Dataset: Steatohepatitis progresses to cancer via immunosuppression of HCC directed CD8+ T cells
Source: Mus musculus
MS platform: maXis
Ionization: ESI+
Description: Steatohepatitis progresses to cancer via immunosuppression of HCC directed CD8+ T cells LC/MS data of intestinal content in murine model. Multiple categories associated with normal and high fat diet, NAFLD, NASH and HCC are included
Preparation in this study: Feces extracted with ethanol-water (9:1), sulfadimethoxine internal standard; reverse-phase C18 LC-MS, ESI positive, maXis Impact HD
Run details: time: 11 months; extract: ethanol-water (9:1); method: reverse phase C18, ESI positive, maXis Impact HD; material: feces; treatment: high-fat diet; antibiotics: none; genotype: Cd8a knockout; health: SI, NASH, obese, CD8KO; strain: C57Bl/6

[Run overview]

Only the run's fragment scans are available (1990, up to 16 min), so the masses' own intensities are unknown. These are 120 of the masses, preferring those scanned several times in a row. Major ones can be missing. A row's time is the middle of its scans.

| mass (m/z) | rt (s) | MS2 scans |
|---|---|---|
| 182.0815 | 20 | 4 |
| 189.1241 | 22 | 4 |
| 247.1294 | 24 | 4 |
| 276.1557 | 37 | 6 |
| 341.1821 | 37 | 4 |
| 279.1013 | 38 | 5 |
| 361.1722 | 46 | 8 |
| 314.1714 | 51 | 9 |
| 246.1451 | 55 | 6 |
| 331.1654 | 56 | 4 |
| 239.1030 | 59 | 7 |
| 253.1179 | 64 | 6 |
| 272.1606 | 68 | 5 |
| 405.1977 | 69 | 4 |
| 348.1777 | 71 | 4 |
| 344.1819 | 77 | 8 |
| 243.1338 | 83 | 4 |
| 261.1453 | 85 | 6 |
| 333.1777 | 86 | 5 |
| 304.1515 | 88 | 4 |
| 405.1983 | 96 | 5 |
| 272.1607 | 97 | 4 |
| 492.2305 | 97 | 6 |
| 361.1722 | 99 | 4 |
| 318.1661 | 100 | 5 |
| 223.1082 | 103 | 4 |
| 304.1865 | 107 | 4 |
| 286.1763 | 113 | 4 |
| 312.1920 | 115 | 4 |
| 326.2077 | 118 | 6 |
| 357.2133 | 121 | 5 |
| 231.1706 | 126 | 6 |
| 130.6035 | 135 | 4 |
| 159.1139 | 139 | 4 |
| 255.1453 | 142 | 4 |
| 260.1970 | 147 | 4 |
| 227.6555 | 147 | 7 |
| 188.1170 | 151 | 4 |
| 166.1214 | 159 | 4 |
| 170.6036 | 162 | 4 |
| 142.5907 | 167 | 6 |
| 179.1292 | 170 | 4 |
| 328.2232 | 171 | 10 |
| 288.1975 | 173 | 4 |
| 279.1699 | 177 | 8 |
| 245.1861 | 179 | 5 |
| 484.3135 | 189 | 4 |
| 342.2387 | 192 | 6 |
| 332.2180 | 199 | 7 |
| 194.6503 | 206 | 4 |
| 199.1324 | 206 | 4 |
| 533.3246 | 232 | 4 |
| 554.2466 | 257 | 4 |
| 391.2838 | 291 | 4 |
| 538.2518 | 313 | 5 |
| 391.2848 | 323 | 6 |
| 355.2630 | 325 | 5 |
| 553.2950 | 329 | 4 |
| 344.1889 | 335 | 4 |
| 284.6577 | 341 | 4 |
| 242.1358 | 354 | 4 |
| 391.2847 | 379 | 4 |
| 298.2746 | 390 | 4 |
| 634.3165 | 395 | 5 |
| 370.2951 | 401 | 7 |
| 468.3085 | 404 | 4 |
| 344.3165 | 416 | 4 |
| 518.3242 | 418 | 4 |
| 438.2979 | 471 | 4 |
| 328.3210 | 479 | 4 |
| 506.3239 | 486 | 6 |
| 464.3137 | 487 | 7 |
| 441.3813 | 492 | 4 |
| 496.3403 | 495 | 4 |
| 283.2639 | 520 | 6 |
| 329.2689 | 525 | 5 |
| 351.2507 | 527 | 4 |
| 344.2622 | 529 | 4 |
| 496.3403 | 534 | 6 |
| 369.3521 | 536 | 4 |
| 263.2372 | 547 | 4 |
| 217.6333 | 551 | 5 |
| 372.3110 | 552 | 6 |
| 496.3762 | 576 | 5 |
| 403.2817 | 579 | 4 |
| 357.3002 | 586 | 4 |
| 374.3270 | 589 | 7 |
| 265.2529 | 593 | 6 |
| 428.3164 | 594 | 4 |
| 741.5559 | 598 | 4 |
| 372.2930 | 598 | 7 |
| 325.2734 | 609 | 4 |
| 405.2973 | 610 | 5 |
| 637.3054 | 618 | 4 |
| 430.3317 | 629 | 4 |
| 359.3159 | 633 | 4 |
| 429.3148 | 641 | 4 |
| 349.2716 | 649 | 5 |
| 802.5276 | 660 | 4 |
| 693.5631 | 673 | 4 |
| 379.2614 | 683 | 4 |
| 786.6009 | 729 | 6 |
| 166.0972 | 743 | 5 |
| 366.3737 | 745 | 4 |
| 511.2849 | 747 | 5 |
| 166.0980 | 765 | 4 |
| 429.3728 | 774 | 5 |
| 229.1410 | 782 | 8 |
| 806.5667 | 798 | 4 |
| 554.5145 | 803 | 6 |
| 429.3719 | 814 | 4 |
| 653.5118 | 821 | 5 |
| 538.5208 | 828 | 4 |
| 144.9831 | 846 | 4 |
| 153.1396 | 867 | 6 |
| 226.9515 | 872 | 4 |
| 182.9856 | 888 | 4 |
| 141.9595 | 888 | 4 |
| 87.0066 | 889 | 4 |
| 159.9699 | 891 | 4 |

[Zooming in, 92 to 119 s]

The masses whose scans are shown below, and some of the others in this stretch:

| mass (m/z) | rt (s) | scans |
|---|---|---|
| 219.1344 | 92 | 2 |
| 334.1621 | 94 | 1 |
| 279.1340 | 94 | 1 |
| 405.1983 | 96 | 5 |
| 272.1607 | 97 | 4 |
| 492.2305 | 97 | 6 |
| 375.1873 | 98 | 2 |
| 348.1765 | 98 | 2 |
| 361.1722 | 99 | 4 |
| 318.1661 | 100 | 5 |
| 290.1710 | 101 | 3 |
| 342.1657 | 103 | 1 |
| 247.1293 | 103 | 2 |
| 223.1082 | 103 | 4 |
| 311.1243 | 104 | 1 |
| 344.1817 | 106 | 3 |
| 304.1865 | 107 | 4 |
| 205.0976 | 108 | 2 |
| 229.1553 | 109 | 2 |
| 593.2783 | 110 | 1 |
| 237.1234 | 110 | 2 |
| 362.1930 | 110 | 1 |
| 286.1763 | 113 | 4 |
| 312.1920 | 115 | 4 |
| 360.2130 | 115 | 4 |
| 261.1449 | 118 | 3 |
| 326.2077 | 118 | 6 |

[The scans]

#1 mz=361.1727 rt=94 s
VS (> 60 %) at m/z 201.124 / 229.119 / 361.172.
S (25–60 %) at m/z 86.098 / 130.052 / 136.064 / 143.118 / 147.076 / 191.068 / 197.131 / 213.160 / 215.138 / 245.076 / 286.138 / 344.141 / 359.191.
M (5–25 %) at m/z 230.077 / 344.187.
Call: Tentative composition C14H25N4O7+. This scan alone may not settle the call.

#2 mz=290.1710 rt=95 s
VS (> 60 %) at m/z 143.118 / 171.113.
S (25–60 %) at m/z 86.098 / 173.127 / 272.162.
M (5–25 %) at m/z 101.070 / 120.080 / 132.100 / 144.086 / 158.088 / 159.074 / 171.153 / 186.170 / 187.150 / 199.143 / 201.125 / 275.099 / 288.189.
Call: Neutral losses: H2O to 272.162. No confident formula. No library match.

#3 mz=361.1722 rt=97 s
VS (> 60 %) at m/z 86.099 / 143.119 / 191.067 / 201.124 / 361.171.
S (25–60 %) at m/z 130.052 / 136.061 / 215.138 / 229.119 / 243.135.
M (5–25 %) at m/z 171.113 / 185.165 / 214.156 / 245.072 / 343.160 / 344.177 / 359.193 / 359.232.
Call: Tentative composition C14H25N4O7+. (p = 0.78).
Fragment ions:
- m/z 361.171 precursor
- m/z 243.135 C11H19N2O4+ (loss of C3H6N2O3)
- m/z 229.119 C10H17N2O4+ (loss of C4H8N2O3)
- m/z 214.156 C10H20N3O2+ (loss of C4H5NO5)
- m/z 201.124 C9H17N2O3+ (loss of C5H8N2O4)
- m/z 191.067 C6H11N2O5+ (loss of C8H14N2O2)
- m/z 185.165 C10H21N2O+ (loss of C4H4N2O6)
- m/z 171.113 C8H15N2O2+ (loss of C6H10N2O5)
- m/z 136.061 C4H10NO4+

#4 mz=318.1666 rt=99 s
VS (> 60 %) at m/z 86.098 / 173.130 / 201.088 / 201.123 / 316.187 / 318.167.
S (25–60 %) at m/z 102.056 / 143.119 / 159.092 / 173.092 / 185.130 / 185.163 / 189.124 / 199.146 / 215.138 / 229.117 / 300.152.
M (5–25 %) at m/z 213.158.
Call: Tentative composition C13H24N3O6+.

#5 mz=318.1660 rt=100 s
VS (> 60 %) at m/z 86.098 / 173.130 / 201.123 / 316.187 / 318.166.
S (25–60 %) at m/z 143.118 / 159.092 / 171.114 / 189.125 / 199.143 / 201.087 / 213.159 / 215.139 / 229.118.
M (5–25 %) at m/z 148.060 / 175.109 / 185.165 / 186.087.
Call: Tentative composition C13H24N3O6+. (p = 0.77).
Fragment ions:
- m/z 318.166 precursor
- m/z 215.139 C10H19N2O3+ (loss of C3H5NO3)
- m/z 201.123 C9H17N2O3+ (loss of C4H7NO3)
- m/z 201.087 C8H13N2O4+ (loss of C5H11NO2)
- m/z 189.125 C8H17N2O3+ (loss of C5H7NO3)
- m/z 185.165 C10H21N2O+ (loss of C3H3NO5)
- m/z 173.130 C8H17N2O2+ (loss of C5H7NO4)
- m/z 171.114 C8H15N2O2+ (loss of C5H9NO4)
- m/z 159.092 C10H11N2+
- m/z 148.060 C5H10NO4+ (loss of C8H14N2O2)
- m/z 143.118 C7H15N2O+ (loss of C6H9NO5)
Ranked candidates for C13H23N3O6 [M+H]+:
- Leu-Glu-Gly, CC(C)CC(N)C(=O)NC(CCC(=O)O)C(=O)NCC(=O)O: 0.05
- Leu-Asp-Ala, CC(C)CC(N)C(=O)NC(CC(=O)O)C(=O)NC(C)C(=O)O: 0.04
- Glu-Ile-Gly, CCC(C)C(NC(=O)C(N)CCC(=O)O)C(=O)NCC(=O)O: 0.04
- Glu-Leu-Gly, CC(C)CC(NC(=O)C(N)CCC(=O)O)C(=O)NCC(=O)O: 0.04
- none of these: 0.83

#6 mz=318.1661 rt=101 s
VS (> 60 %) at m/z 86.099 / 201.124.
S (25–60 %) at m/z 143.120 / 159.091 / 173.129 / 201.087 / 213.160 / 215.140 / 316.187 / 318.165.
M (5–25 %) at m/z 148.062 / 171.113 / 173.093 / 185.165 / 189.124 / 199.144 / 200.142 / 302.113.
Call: Neutral losses: C5H7NO3 to 189.124. Small ions: 173.093 C7H13N2O3+. No confident formula. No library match.

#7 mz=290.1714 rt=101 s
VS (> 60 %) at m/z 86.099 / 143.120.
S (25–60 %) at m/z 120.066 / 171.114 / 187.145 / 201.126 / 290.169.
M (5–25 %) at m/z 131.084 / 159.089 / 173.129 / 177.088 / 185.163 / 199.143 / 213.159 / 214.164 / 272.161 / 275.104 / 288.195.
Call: Likely formula C12H23N3O5 ([M+H]+, ion C12H24N3O5+).

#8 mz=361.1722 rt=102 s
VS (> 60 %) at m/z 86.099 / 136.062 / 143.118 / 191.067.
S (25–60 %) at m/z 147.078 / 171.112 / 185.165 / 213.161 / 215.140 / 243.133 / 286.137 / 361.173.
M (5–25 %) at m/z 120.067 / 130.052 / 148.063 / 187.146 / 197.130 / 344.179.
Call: Tentative composition C14H25N4O7+.

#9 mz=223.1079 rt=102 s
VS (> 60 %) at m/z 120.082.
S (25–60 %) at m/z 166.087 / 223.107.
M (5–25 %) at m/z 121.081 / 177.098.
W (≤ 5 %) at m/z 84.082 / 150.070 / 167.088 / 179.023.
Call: [M+H]+ of Glycyl-L-phenylalanine (C11H14N2O3); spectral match. NCC(=O)NC(Cc1ccccc1)C(=O)O.
Fragment ions:
- m/z 166.087 C9H12NO2+ (piece *NC(Cc1ccccc1)C(=O)O)
- m/z 120.082 C8H10N+ phenylalanine immonium

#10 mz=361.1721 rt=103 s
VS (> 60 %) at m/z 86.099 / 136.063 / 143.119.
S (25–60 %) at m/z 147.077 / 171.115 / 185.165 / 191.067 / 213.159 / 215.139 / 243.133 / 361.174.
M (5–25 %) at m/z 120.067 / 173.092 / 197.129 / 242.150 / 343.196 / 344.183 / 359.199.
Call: Tentative composition C14H25N4O7+.

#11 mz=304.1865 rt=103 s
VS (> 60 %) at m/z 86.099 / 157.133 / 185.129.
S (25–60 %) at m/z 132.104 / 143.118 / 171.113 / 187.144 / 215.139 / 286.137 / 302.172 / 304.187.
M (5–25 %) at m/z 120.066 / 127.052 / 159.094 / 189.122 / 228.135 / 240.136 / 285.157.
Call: The ion is C13H26N3O5+. This scan alone may not settle the call.

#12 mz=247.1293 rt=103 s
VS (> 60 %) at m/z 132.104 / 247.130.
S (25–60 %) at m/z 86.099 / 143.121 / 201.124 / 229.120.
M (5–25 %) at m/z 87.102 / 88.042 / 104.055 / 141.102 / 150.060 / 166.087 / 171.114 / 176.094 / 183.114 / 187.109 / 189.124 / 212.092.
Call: [M+H]+ of C10H18N2O5; a weak lead is aspartylleucine, CC(C)CC(NC(=O)C(N)CC(=O)O)C(=O)O or something close to it. (p = 0.59).
Fragment ions:
- m/z 247.130 precursor
- m/z 229.120 C10H17N2O4+ (loss of H2O)
- m/z 212.092 C10H14NO4+ (loss of H2O + NH3)
- m/z 201.124 C9H17N2O3+ (loss of CH2O2)
- m/z 189.124 C8H17N2O3+ (loss of C2H2O2)
- m/z 187.109 C8H15N2O3+ (loss of C2H4O2)
- m/z 183.114 C9H15N2O2+ (loss of CH2O2 + H2O)
- m/z 171.114 C8H15N2O2+ (loss of C2H4O3)
- m/z 166.087 C9H12NO2+
- m/z 141.102 C7H13N2O+ (loss of C3H6O4)

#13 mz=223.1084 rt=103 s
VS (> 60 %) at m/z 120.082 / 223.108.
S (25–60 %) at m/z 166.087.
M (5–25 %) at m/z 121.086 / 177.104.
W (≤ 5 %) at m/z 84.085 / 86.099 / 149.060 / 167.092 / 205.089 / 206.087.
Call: C11H14N2O3, seen as [M+H]+. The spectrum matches Glycyl-L-phenylalanine, NCC(=O)NC(Cc1ccccc1)C(=O)O (MSI level 2).
Fragment ions:
- m/z 223.108 precursor
- m/z 166.087 C9H12NO2+ (piece *NC(Cc1ccccc1)C(=O)O)
- m/z 149.060 C9H9O2+ (piece *C(Cc1ccccc1)C(=O)O)
- m/z 120.082 C8H10N+ phenylalanine immonium

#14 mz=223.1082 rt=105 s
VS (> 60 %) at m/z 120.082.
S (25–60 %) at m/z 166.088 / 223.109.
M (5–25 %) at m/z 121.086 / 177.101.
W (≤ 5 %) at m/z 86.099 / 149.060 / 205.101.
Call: Glycyl-L-phenylalanine, C11H14N2O3, [M+H]+, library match (level 2). SMILES OC(=O)C(Cc1ccccc1)NC(=O)CN.
Fragment ions:
- m/z 223.109 precursor
- m/z 166.088 C9H12NO2+ (piece *NC(Cc1ccccc1)C(=O)O)
- m/z 149.060 C9H9O2+ (piece *C(Cc1ccccc1)C(=O)O)
- m/z 120.082 C8H10N+ phenylalanine immonium

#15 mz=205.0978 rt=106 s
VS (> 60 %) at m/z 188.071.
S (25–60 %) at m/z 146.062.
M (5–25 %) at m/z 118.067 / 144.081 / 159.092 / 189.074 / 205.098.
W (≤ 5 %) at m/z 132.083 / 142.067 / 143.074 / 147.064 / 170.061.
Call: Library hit: Tryptophan; C11H12N2O2; [M+H]+; NC(Cc1c[nH]c2ccccc12)C(=O)O. The spectrum does not separate it from O=C(O)CNCc1c[nH]c2ccccc12.
Fragment ions:
- m/z 205.098 precursor
- m/z 188.071 C11H10NO2+ (loss of NH3)
- m/z 170.061 C11H8NO+ (loss of H2O + NH3)
- m/z 159.092 C10H11N2+ (loss of CH2O2)
- m/z 144.081 C10H10N+ (loss of CH3NO2)

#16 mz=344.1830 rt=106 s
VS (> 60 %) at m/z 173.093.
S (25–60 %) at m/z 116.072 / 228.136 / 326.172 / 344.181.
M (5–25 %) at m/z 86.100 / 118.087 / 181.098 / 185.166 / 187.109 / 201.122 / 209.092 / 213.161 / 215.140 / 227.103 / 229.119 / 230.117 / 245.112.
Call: Likely formula C15H25N3O6 ([M+H]+, ion C15H26N3O6+). (p = 0.96).
Fragment ions:
- m/z 344.181 precursor
- m/z 326.172 C15H24N3O5+ (loss of H2O)
- m/z 229.119 C10H17N2O4+ (loss of C5H9NO2)
- m/z 227.103 C10H15N2O4+ (loss of C5H11NO2)
- m/z 215.140 C10H19N2O3+ (loss of C5H7NO3)
- m/z 213.161 C11H21N2O2+ (loss of C4H5NO4)
- m/z 209.092 C10H13N2O3+ (loss of C5H13NO3)
- m/z 187.109 C8H15N2O3+ (loss of C7H11NO3)
- m/z 185.166 C10H21N2O+ (loss of C5H5NO5)
- m/z 181.098 C9H13N2O2+ (loss of C6H13NO4)
- m/z 173.093 C7H13N2O3+ (loss of C8H13NO3)
- m/z 118.087 C5H12NO2+
- m/z 116.072 C5H10NO2+

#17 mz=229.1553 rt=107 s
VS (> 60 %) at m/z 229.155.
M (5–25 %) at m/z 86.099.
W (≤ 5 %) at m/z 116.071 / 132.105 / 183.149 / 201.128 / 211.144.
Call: The ion is C11H21N2O3+. This scan alone may not settle the call.

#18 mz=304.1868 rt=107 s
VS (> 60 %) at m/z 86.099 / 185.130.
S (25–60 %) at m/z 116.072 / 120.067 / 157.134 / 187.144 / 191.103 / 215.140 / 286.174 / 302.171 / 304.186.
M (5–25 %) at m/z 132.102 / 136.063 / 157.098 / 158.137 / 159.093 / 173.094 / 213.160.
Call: Likely formula C13H25N3O5 ([M+H]+, ion C13H26N3O5+).

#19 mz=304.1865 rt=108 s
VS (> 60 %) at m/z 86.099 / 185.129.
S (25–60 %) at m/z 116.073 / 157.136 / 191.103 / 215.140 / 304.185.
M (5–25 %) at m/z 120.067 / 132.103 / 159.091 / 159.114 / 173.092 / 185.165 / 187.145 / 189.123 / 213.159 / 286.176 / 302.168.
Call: The ion is C13H26N3O5+. This scan alone may not settle the call.

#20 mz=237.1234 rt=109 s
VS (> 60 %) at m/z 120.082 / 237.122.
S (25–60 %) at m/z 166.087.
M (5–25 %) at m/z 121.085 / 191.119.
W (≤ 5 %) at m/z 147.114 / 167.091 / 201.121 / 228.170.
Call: Level 2: Ala-phe | C12H16N2O3 | [M+H]+ | CC(N)C(=O)NC(Cc1ccccc1)C(=O)O.
Fragment ions:
- m/z 237.122 precursor
- m/z 191.119 C11H15N2O+ (loss of CH2O2)
- m/z 166.087 C9H12NO2+ (piece *NC(Cc1ccccc1)C(=O)O)
- m/z 120.082 C8H10N+ phenylalanine immonium

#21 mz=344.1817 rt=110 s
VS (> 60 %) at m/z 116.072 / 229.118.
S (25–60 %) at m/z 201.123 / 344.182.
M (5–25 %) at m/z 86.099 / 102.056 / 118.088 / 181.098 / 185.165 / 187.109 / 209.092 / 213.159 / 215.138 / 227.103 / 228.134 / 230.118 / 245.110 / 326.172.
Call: [M+H]+ of C15H25N3O6; a weak lead is Val-Glu-Pro, CC(C)C(N)C(=O)NC(CCC(=O)O)C(=O)N1CCCC1C(=O)O or something close to it. (p = 0.61).
Fragment ions:
- m/z 344.182 precursor
- m/z 326.172 C15H24N3O5+ (loss of H2O)
- m/z 230.118 C14H16NO2+
- m/z 229.118 C10H17N2O4+ (loss of C5H9NO2)
- m/z 228.134 C10H18N3O3+ (loss of C5H8O3)
- m/z 227.103 C10H15N2O4+ (loss of C5H11NO2)
- m/z 209.092 C10H13N2O3+ (loss of C5H13NO3)
- m/z 201.123 C9H17N2O3+ (loss of C6H9NO3)
- m/z 187.109 C8H15N2O3+ (loss of C7H11NO3)
- m/z 185.165 C10H21N2O+ (loss of C5H5NO5)
- m/z 181.098 C9H13N2O2+ (loss of C6H13NO4)
- m/z 116.072 C5H10NO2+

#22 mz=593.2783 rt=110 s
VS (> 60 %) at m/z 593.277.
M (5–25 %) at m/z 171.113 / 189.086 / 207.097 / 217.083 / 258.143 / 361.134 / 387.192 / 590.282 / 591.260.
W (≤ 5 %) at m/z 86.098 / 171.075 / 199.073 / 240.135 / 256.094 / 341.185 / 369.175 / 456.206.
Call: No confident formula. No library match.

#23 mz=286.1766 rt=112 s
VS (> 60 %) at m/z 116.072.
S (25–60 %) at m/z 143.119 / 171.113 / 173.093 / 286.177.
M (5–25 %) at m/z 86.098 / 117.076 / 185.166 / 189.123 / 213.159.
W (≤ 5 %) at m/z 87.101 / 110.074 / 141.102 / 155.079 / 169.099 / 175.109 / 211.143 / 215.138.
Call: Likely formula C13H23N3O4 ([M+H]+, ion C13H24N3O4+). (p = 0.95).
Fragment ions:
- m/z 286.177 precursor
- m/z 213.159 C11H21N2O2+ (loss of C2H3NO2)
- m/z 185.166 C10H21N2O+ (loss of C3H3NO3)
- m/z 173.093 C7H13N2O3+ (loss of C6H11NO)
- m/z 171.113 C8H15N2O2+ (loss of C5H9NO2)
- m/z 169.099 C8H13N2O2+ (loss of C5H11NO2)
- m/z 143.119 C7H15N2O+ (loss of C6H9NO3)
- m/z 116.072 C5H10NO2+ (loss of C8H14N2O2)
Ranked candidates for C13H23N3O4 [M+H]+:
- Ala-Val-Pro, CC(N)C(=O)NC(C(=O)N1CCCC1C(=O)O)C(C)C: 0.05
- CC(C)CC(N)C(=O)NCC(=O)N1CCCC1C(=O)O: 0.05
- Gly-Leu-Pro, CC(C)CC(NC(=O)CN)C(=O)N1CCCC1C(=O)O: 0.04
- none of these: 0.86

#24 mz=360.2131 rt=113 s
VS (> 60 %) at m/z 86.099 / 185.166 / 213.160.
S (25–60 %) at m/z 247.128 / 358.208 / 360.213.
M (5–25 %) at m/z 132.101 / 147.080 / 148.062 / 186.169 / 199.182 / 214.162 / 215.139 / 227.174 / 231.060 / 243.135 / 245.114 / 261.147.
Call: Likely formula C16H29N3O6 ([M+H]+, ion C16H30N3O6+). (p = 0.98).
Fragment ions:
- m/z 261.147 C11H21N2O5+ (loss of C5H9NO)
- m/z 247.128 C10H19N2O5+ (loss of C6H11NO)
- m/z 245.114 C10H17N2O5+ (loss of C6H13NO)
- m/z 243.135 C11H19N2O4+ (loss of C5H11NO2)
- m/z 215.139 C10H19N2O3+ (loss of C6H11NO3)
- m/z 213.160 C11H21N2O2+ (loss of C5H9NO4)
- m/z 199.182 C11H23N2O+ (loss of C5H7NO5)
- m/z 185.166 C10H21N2O+ (loss of C6H9NO5)
- m/z 148.062 C5H10NO4+
- m/z 132.101 C6H14NO2+

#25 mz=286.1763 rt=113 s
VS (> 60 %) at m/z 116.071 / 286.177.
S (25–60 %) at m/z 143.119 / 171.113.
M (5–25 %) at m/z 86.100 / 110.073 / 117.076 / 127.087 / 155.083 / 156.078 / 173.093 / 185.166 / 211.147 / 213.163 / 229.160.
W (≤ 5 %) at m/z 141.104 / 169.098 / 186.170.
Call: Likely formula C13H23N3O4 ([M+H]+, ion C13H24N3O4+). (p = 0.94).
Fragment ions:
- m/z 286.177 precursor
- m/z 185.166 C10H21N2O+ (loss of C3H3NO3)
- m/z 173.093 C7H13N2O3+ (loss of C6H11NO)
- m/z 171.113 C8H15N2O2+ (loss of C5H9NO2)
- m/z 169.098 C8H13N2O2+ (loss of C5H11NO2)
- m/z 156.078 C6H10N3O2+ (loss of C7H14O2)
- m/z 143.119 C7H15N2O+ (loss of C6H9NO3)
- m/z 127.087 C6H11N2O+ (loss of C7H13NO3)
- m/z 116.071 C5H10NO2+ (loss of C8H14N2O2)
Ranked candidates for C13H23N3O4 [M+H]+:
- Gly-Leu-Pro, CC(C)CC(NC(=O)CN)C(=O)N1CCCC1C(=O)O: 0.16
- Gly-Ile-Pro, CCC(C)C(NC(=O)CN)C(=O)N1CCCC1C(=O)O: 0.07
- none of these: 0.77

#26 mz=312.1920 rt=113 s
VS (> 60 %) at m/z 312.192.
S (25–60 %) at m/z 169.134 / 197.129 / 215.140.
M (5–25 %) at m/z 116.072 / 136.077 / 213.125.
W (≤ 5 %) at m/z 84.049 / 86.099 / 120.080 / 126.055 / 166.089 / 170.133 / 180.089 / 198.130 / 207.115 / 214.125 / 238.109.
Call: Likely formula C15H25N3O4 ([M+H]+, ion C15H26N3O4+). (p = 0.94).
Fragment ions:
- m/z 312.192 precursor
- m/z 238.109 C12H16NO4+ (loss of C3H10N2)
- m/z 215.140 C10H19N2O3+ (loss of C5H7NO)
- m/z 197.129 C10H17N2O2+ (loss of C5H9NO2)
- m/z 169.134 C9H17N2O+ (loss of C6H9NO3)
- m/z 136.077 C8H10NO+ (loss of C7H16N2O3)
- m/z 126.055 C6H8NO2+ (loss of C9H18N2O2)
- m/z 120.080 C8H10N+ (loss of C7H16N2O4)
Ranked candidates for C15H25N3O4 [M+H]+:
- Pro-Val-Pro, CC(C)C(NC(=O)C1CCCN1)C(=O)N1CCCC1C(=O)O: 0.48
- Val-pro-pro, CC(C)C(N)C(=O)N1CCCC1C(=O)N1CCCC1C(=O)O: 0.11
- none of these: 0.41

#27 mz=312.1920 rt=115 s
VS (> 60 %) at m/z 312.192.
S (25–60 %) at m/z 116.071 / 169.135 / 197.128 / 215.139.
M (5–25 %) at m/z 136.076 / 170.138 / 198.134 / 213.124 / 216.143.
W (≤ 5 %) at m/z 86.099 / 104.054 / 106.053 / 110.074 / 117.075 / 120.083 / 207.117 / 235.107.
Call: Likely formula C15H25N3O4 ([M+H]+, ion C15H26N3O4+). (p = 0.94).
Fragment ions:
- m/z 312.192 precursor
- m/z 235.107 C12H15N2O3+
- m/z 215.139 C10H19N2O3+ (loss of C5H7NO)
- m/z 213.124 C10H17N2O3+ (loss of C5H9NO)
- m/z 197.128 C10H17N2O2+ (loss of C5H9NO2)
- m/z 136.076 C8H10NO+ (loss of C7H16N2O3)
- m/z 116.071 C5H10NO2+ (loss of C10H16N2O2)
Ranked candidates for C15H25N3O4 [M+H]+:
- Pro-Val-Pro, CC(C)C(NC(=O)C1CCCN1)C(=O)N1CCCC1C(=O)O: 0.48
- Val-pro-pro, CC(C)C(N)C(=O)N1CCCC1C(=O)N1CCCC1C(=O)O: 0.11
- none of these: 0.41

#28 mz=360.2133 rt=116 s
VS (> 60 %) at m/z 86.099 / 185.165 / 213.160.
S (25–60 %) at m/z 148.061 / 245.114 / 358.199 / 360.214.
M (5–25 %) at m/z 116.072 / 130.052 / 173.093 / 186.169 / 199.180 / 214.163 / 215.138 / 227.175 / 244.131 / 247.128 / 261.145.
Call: Likely formula C16H29N3O6 ([M+H]+, ion C16H30N3O6+). (p = 0.94).
Fragment ions:
- m/z 360.214 precursor
- m/z 261.145 C11H21N2O5+ (loss of C5H9NO)
- m/z 245.114 C10H17N2O5+ (loss of C6H13NO)
- m/z 213.160 C11H21N2O2+ (loss of C5H9NO4)
- m/z 199.180 C11H23N2O+ (loss of C5H7NO5)
- m/z 185.165 C10H21N2O+ (loss of C6H9NO5)
- m/z 173.093 C7H13N2O3+ (loss of C9H17NO3)
- m/z 148.061 C5H10NO4+

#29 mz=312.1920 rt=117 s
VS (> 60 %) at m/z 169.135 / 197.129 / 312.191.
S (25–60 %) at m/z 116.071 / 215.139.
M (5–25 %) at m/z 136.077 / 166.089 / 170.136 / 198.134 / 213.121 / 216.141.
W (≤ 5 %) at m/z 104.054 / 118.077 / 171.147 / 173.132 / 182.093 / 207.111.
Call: Likely formula C15H25N3O4 ([M+H]+, ion C15H26N3O4+). (p = 0.96).
Fragment ions:
- m/z 312.191 precursor
- m/z 215.139 C10H19N2O3+ (loss of C5H7NO)
- m/z 197.129 C10H17N2O2+ (loss of C5H9NO2)
- m/z 169.135 C9H17N2O+ (loss of C6H9NO3)
- m/z 116.071 C5H10NO2+ (loss of C10H16N2O2)
Ranked candidates for C15H25N3O4 [M+H]+:
- Pro-Val-Pro, CC(C)C(NC(=O)C1CCCN1)C(=O)N1CCCC1C(=O)O: 0.48
- Val-pro-pro, CC(C)C(N)C(=O)N1CCCC1C(=O)N1CCCC1C(=O)O: 0.11
- none of these: 0.41

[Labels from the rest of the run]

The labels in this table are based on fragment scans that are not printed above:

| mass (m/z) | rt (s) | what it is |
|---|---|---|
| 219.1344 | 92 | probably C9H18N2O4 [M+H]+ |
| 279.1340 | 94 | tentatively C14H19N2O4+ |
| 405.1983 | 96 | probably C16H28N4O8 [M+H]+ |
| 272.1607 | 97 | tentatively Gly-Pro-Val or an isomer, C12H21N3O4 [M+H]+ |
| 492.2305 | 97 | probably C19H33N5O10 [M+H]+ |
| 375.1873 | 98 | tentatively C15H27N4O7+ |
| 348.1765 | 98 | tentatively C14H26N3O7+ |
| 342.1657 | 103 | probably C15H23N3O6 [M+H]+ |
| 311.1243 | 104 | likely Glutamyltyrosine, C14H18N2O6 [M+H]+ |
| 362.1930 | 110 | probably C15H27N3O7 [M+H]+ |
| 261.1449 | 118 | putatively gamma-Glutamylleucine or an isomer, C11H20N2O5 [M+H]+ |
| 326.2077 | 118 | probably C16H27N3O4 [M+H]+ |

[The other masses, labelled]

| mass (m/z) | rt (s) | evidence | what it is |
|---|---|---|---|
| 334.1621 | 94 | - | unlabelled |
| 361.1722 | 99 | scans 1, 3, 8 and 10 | tentatively C14H25N4O7+ |
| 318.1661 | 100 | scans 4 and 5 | tentatively C13H24N3O6+ |
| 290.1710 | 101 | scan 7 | probably C12H23N3O5 [M+H]+ |
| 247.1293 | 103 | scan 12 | tentatively aspartylleucine or an isomer, C10H18N2O5 [M+H]+ |
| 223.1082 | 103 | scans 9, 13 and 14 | putatively Glycyl-L-phenylalanine, C11H14N2O3 [M+H]+ |
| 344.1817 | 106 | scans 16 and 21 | tentatively Val-Glu-Pro or an isomer, C15H25N3O6 [M+H]+ |
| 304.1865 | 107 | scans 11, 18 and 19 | probably C13H25N3O5 [M+H]+ |
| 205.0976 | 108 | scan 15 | putatively Tryptophan or an isomer, C11H12N2O2 [M+H]+ |
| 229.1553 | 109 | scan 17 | probably C11H21N2O3+ |
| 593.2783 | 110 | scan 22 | unlabelled |
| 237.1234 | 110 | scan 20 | putatively Ala-phe, C12H16N2O3 [M+H]+ |
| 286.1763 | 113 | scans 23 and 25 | probably C13H23N3O4 [M+H]+ |
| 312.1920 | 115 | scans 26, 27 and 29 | probably C15H25N3O4 [M+H]+ |
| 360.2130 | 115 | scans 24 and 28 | probably C16H29N3O6 [M+H]+ |